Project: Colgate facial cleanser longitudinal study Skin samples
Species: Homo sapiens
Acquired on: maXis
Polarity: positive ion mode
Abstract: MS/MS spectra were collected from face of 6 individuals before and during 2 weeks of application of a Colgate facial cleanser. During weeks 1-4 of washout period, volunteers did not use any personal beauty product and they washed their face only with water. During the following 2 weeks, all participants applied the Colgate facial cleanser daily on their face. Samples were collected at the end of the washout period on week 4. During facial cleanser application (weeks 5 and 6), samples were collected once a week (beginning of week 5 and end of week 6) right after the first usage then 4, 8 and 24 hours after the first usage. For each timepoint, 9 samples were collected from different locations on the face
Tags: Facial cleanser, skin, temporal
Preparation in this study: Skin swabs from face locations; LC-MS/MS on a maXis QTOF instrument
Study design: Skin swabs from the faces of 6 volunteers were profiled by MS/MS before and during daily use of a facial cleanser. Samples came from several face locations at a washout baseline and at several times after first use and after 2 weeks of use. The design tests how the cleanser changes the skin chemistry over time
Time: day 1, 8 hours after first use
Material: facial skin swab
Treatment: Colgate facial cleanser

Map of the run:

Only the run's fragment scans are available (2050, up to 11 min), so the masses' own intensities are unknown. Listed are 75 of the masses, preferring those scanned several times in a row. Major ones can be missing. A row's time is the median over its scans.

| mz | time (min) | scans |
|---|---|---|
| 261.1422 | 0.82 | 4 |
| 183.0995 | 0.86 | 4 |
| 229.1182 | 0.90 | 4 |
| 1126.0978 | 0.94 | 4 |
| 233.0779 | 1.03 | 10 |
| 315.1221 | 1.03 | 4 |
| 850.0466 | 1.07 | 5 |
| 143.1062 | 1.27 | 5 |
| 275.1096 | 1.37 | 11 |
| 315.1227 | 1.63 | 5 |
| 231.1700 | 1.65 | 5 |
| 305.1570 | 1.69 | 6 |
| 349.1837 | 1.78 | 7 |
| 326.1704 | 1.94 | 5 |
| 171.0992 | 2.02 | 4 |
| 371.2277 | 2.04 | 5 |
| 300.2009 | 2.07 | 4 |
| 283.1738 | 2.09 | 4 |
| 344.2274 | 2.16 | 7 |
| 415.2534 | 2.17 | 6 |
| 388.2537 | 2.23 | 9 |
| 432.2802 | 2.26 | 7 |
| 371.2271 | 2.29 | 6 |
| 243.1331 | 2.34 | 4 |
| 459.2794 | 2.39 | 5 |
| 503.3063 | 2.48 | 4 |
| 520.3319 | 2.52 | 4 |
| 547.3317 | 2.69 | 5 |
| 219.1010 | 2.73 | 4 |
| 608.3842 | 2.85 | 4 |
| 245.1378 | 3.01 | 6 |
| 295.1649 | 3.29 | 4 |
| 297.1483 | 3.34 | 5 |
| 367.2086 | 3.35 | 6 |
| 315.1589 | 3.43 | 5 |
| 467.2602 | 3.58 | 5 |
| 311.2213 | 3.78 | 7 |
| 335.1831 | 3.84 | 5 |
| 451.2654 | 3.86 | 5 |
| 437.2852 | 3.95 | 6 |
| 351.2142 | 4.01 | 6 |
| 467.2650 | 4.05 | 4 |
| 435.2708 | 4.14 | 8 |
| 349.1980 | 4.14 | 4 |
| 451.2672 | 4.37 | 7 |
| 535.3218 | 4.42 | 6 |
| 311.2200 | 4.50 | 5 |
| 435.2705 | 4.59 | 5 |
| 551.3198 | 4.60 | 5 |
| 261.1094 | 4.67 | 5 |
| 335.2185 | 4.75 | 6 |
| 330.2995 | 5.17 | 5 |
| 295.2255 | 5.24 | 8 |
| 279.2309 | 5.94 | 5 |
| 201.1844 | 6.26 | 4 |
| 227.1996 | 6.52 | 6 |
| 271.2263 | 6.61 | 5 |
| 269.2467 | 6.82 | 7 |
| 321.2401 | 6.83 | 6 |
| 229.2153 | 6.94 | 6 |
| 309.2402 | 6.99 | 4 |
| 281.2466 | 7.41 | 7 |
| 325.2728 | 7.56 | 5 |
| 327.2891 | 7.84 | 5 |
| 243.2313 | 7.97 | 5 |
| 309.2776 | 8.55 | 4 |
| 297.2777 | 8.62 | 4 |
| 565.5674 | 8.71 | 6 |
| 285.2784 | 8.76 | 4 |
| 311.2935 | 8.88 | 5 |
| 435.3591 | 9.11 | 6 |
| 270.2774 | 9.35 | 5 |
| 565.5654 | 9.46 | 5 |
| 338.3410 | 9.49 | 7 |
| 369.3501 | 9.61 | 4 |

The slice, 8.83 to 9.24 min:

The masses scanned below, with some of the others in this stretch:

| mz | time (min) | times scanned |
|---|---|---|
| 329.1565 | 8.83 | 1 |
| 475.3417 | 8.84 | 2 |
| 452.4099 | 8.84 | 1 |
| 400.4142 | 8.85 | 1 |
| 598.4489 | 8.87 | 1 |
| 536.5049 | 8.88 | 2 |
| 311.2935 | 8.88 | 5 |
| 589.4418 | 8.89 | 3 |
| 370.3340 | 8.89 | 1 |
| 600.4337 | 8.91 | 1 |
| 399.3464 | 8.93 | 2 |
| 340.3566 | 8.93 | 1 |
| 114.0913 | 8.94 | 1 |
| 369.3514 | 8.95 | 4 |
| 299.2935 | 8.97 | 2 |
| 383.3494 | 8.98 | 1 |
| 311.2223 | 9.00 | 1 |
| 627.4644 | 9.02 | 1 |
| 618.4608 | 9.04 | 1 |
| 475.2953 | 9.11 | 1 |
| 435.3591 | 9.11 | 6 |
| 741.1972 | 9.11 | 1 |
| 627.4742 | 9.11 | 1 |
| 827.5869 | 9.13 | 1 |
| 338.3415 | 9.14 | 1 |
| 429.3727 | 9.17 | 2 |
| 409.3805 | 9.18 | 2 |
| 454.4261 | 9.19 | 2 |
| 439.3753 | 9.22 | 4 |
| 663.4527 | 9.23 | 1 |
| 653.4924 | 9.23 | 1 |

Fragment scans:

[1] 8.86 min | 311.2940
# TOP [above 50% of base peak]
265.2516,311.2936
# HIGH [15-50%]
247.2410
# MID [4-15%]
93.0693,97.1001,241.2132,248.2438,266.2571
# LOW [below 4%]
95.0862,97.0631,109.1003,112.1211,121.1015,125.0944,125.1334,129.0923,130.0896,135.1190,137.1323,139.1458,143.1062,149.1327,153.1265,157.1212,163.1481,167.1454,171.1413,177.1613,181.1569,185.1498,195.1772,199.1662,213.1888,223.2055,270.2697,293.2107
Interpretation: Likely formula C20H38O2 ([M+H]+, ion C20H39O2+).
Peak formulas, by exact mass:
311.2936 C20H39O2+ (precursor)
265.2516 C18H33O+
247.2410 C18H31+
163.1481 C12H19+
157.1212 C9H17O2+
149.1327 C11H17+
143.1062 C8H15O2+
137.1323 C10H17+
121.1015 C9H13+
109.1003 C8H13+
97.1001 C7H13+
95.0862 C7H11+
93.0693 C7H9+

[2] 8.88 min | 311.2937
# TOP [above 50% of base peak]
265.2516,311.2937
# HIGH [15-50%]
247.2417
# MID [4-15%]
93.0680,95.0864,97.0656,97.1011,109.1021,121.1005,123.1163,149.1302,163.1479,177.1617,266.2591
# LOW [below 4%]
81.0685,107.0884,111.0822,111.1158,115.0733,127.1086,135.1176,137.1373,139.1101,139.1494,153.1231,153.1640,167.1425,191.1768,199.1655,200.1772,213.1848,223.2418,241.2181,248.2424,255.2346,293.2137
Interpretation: Likely formula C20H38O2 ([M+H]+, ion C20H39O2+).
Peak formulas, by exact mass:
311.2937 C20H39O2+ (precursor)
265.2516 C18H33O+
247.2417 C18H31+
213.1848 C13H25O2+
167.1425 C11H19O+
163.1479 C12H19+
123.1163 C9H15+
121.1005 C9H13+
111.1158 C8H15+
97.1011 C7H13+

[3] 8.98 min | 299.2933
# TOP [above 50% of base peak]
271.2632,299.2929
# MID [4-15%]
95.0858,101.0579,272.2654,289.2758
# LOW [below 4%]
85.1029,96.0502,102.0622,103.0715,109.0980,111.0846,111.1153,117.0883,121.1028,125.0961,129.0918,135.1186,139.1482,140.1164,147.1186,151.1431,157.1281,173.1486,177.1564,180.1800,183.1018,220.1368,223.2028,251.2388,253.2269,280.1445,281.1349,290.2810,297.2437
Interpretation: Tentatively FA 19:0, CCCCCCCCCCCCCCCCCCC(=O)O or a related isomer (C19H38O2, [M+H]+).
Structure candidates for C19H38O2 [M+H]+, most likely first:
34% FA 19:0, CCCCCCCCCCCCCCCCCCC(=O)O
10% Ethyl heptadecanoate, CCCCCCCCCCCCCCCCC(=O)OCC
4% Methyl stearate, CCCCCCCCCCCCCCCCCC(=O)OC
52% not listed
Peak formulas, by exact mass:
299.2929 C19H39O2+ (precursor)
271.2632 C17H35O2+
95.0858 C7H11+

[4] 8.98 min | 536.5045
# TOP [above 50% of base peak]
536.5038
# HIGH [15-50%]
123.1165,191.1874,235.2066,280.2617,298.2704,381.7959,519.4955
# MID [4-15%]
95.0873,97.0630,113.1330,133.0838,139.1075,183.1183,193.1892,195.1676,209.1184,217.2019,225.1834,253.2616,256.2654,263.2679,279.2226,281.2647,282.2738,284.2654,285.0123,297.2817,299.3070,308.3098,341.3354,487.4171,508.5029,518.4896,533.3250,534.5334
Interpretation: The ion is C34H66NO3+. A better scan would help confirm this.

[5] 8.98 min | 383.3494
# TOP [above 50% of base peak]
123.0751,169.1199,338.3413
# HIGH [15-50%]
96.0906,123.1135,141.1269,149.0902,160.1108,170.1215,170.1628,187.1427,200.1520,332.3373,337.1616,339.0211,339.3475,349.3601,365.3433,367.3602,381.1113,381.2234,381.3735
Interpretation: Ion formula probably C24H47O3+. A better scan would help confirm this. Some main peaks are unassigned, so the spectrum may be mixed.

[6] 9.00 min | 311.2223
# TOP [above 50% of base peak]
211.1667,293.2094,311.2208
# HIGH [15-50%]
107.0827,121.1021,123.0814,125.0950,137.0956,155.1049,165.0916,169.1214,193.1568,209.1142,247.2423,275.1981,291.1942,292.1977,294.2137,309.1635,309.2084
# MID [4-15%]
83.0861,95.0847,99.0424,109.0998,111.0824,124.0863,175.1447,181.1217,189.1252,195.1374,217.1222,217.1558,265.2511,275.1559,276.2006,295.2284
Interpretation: Ion formula probably C18H31O4+. A better scan would help confirm this.

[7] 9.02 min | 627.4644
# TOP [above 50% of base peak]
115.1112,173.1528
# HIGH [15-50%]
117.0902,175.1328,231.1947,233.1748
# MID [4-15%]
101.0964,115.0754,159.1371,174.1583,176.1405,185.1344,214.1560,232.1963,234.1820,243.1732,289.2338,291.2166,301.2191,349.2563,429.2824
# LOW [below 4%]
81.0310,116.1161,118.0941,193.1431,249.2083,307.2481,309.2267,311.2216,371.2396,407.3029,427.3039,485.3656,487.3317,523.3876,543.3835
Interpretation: Ion formula probably C32H67O11+.
Peak formulas, by exact mass:
349.2563 C18H37O6+
291.2166 C15H31O5+
243.1732 C17H23O+
233.1748 C12H25O4+
231.1947 C13H27O3+
175.1328 C9H19O3+
173.1528 C10H21O2+
159.1371 C9H19O2+
117.0902 C6H13O2+
115.1112 C7H15O+
115.0754 C6H11O2+
101.0964 C6H13O+

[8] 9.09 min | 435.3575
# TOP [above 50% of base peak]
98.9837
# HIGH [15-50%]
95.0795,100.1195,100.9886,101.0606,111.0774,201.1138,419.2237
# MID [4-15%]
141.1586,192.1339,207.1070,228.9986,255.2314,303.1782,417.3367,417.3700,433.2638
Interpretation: Tentatively Tris(2-ethylhexyl)phosphate, CCCCC(CC)COP(=O)(OCC(CC)CCCC)OCC(CC)CCCC or a related isomer (C24H51O4P, [M+H]+).

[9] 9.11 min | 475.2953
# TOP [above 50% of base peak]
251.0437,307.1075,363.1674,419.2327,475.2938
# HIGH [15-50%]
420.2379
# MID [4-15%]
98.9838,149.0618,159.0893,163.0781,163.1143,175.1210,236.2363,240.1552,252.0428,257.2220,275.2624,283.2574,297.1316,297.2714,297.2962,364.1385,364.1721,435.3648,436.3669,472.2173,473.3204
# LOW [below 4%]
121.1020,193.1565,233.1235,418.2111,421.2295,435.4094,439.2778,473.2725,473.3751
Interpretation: Ion formula probably C28H44O4P+. A better scan would help confirm this.

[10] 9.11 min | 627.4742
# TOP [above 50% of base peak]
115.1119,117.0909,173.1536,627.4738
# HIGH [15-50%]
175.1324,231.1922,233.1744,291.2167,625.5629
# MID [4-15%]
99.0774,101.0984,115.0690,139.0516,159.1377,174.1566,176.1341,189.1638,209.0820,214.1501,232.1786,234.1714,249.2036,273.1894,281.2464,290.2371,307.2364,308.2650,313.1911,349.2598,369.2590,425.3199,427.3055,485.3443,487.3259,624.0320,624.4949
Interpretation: By mass alone: 173.1536 C10H21O2+, 159.1377 C9H19O2+, 117.0909 C6H13O2+, 115.1119 C7H15O+.

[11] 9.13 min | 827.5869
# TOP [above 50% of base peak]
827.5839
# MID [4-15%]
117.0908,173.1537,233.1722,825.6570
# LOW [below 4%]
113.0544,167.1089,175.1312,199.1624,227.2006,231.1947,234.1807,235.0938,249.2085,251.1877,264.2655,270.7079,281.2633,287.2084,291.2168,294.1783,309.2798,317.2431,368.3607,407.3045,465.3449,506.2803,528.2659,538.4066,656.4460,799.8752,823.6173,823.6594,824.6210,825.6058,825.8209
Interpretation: By mass alone: 173.1537 C10H21O2+, 117.0908 C6H13O2+.

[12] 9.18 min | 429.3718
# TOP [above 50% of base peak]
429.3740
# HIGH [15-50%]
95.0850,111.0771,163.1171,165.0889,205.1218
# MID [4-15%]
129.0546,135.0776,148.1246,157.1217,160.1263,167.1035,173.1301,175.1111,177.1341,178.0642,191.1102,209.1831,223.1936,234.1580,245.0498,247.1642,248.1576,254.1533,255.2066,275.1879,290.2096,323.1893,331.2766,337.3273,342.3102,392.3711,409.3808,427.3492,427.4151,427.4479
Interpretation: The ion is C29H49O2+. A better scan would help confirm this. Some main peaks are unassigned, so the spectrum may be mixed.

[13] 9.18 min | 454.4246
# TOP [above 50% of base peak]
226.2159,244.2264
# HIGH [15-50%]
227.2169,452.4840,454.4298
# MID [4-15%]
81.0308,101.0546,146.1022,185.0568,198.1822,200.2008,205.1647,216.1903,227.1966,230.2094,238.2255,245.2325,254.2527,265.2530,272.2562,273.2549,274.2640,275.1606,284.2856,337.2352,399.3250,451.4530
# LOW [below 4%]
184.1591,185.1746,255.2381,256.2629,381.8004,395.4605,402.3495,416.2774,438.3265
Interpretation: Ion formula probably C28H56NO3+. A better scan would help confirm this.
Peak formulas, by exact mass:
272.2562 C16H34NO2+
265.2530 C18H33O+
244.2264 C14H30NO2+
226.2159 C14H28NO+
200.2008 C12H26NO+

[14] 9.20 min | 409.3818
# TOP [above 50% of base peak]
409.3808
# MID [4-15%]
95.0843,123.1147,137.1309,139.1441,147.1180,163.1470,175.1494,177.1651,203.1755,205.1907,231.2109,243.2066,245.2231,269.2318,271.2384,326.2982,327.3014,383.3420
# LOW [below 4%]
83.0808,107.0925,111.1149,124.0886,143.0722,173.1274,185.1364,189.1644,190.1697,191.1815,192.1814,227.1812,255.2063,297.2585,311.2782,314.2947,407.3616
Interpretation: Ion formula probably C30H49+.

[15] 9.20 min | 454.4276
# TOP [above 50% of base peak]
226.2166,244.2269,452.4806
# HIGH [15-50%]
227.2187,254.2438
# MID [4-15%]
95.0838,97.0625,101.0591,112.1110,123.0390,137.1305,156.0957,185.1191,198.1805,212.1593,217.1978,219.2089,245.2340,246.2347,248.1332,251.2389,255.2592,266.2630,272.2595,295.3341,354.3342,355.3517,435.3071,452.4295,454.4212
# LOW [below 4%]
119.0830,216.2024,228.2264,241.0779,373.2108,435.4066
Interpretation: Likely formula C28H55NO3 ([M+H]+, ion C28H56NO3+). Likely class: Fatty Acyls.
Structure candidates for C28H55NO3 [M+H]+, most likely first:
16% CCCCCCCCCCCCCC(=O)OCCNC(=O)CCCCCCCCCCC (in silico)
4% N-dodecanoyl-N-(2-hydroxyethyl)tetradecanamide, CCCCCCCCCCCCCC(=O)N(CCO)C(=O)CCCCCCCCCCC
80% not listed
Peak formulas, by exact mass:
454.4212 C28H56NO3+ (precursor)
354.3342 C22H44NO2+
295.3341 C21H43+
244.2269 C14H30NO2+
226.2166 C14H28NO+
112.1110 C7H14N+
101.0591 C5H9O2+

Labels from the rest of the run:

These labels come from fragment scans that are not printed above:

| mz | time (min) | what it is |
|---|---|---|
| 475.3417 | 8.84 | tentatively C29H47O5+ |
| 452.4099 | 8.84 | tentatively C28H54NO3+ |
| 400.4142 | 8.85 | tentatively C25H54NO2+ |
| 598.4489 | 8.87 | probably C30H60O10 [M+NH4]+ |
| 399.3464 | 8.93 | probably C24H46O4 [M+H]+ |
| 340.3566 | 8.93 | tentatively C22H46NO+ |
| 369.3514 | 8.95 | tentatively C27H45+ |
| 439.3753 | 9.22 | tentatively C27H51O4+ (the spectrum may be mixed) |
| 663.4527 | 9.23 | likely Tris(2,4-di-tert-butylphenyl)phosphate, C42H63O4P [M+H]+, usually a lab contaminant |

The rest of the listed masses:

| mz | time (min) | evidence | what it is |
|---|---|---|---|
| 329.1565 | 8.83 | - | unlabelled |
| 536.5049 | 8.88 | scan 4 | probably C34H66NO3+ |
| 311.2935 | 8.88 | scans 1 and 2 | probably C20H38O2 [M+H]+ |
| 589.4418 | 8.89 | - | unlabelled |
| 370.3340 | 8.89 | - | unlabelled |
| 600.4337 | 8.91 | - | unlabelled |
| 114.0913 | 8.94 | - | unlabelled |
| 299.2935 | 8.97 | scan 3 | tentatively FA 19:0 or an isomer, C19H38O2 [M+H]+ |
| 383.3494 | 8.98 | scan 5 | tentatively C24H47O3+ (the spectrum may be mixed) |
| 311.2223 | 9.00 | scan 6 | tentatively C18H31O4+ |
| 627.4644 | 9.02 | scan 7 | tentatively C32H67O11+ |
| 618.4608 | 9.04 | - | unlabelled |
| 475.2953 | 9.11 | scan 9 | tentatively C28H44O4P+ |
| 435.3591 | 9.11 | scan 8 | tentatively Tris(2-ethylhexyl)phosphate or an isomer, C24H51O4P [M+H]+, usually a lab contaminant |
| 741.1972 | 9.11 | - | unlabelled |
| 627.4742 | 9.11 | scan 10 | unlabelled |
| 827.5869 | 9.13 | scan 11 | unlabelled |
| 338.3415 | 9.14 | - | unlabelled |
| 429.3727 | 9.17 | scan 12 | probably C29H49O2+ (the spectrum may be mixed) |
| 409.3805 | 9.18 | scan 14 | tentatively C30H49+ |
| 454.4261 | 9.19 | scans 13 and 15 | probably C28H55NO3 [M+H]+ |
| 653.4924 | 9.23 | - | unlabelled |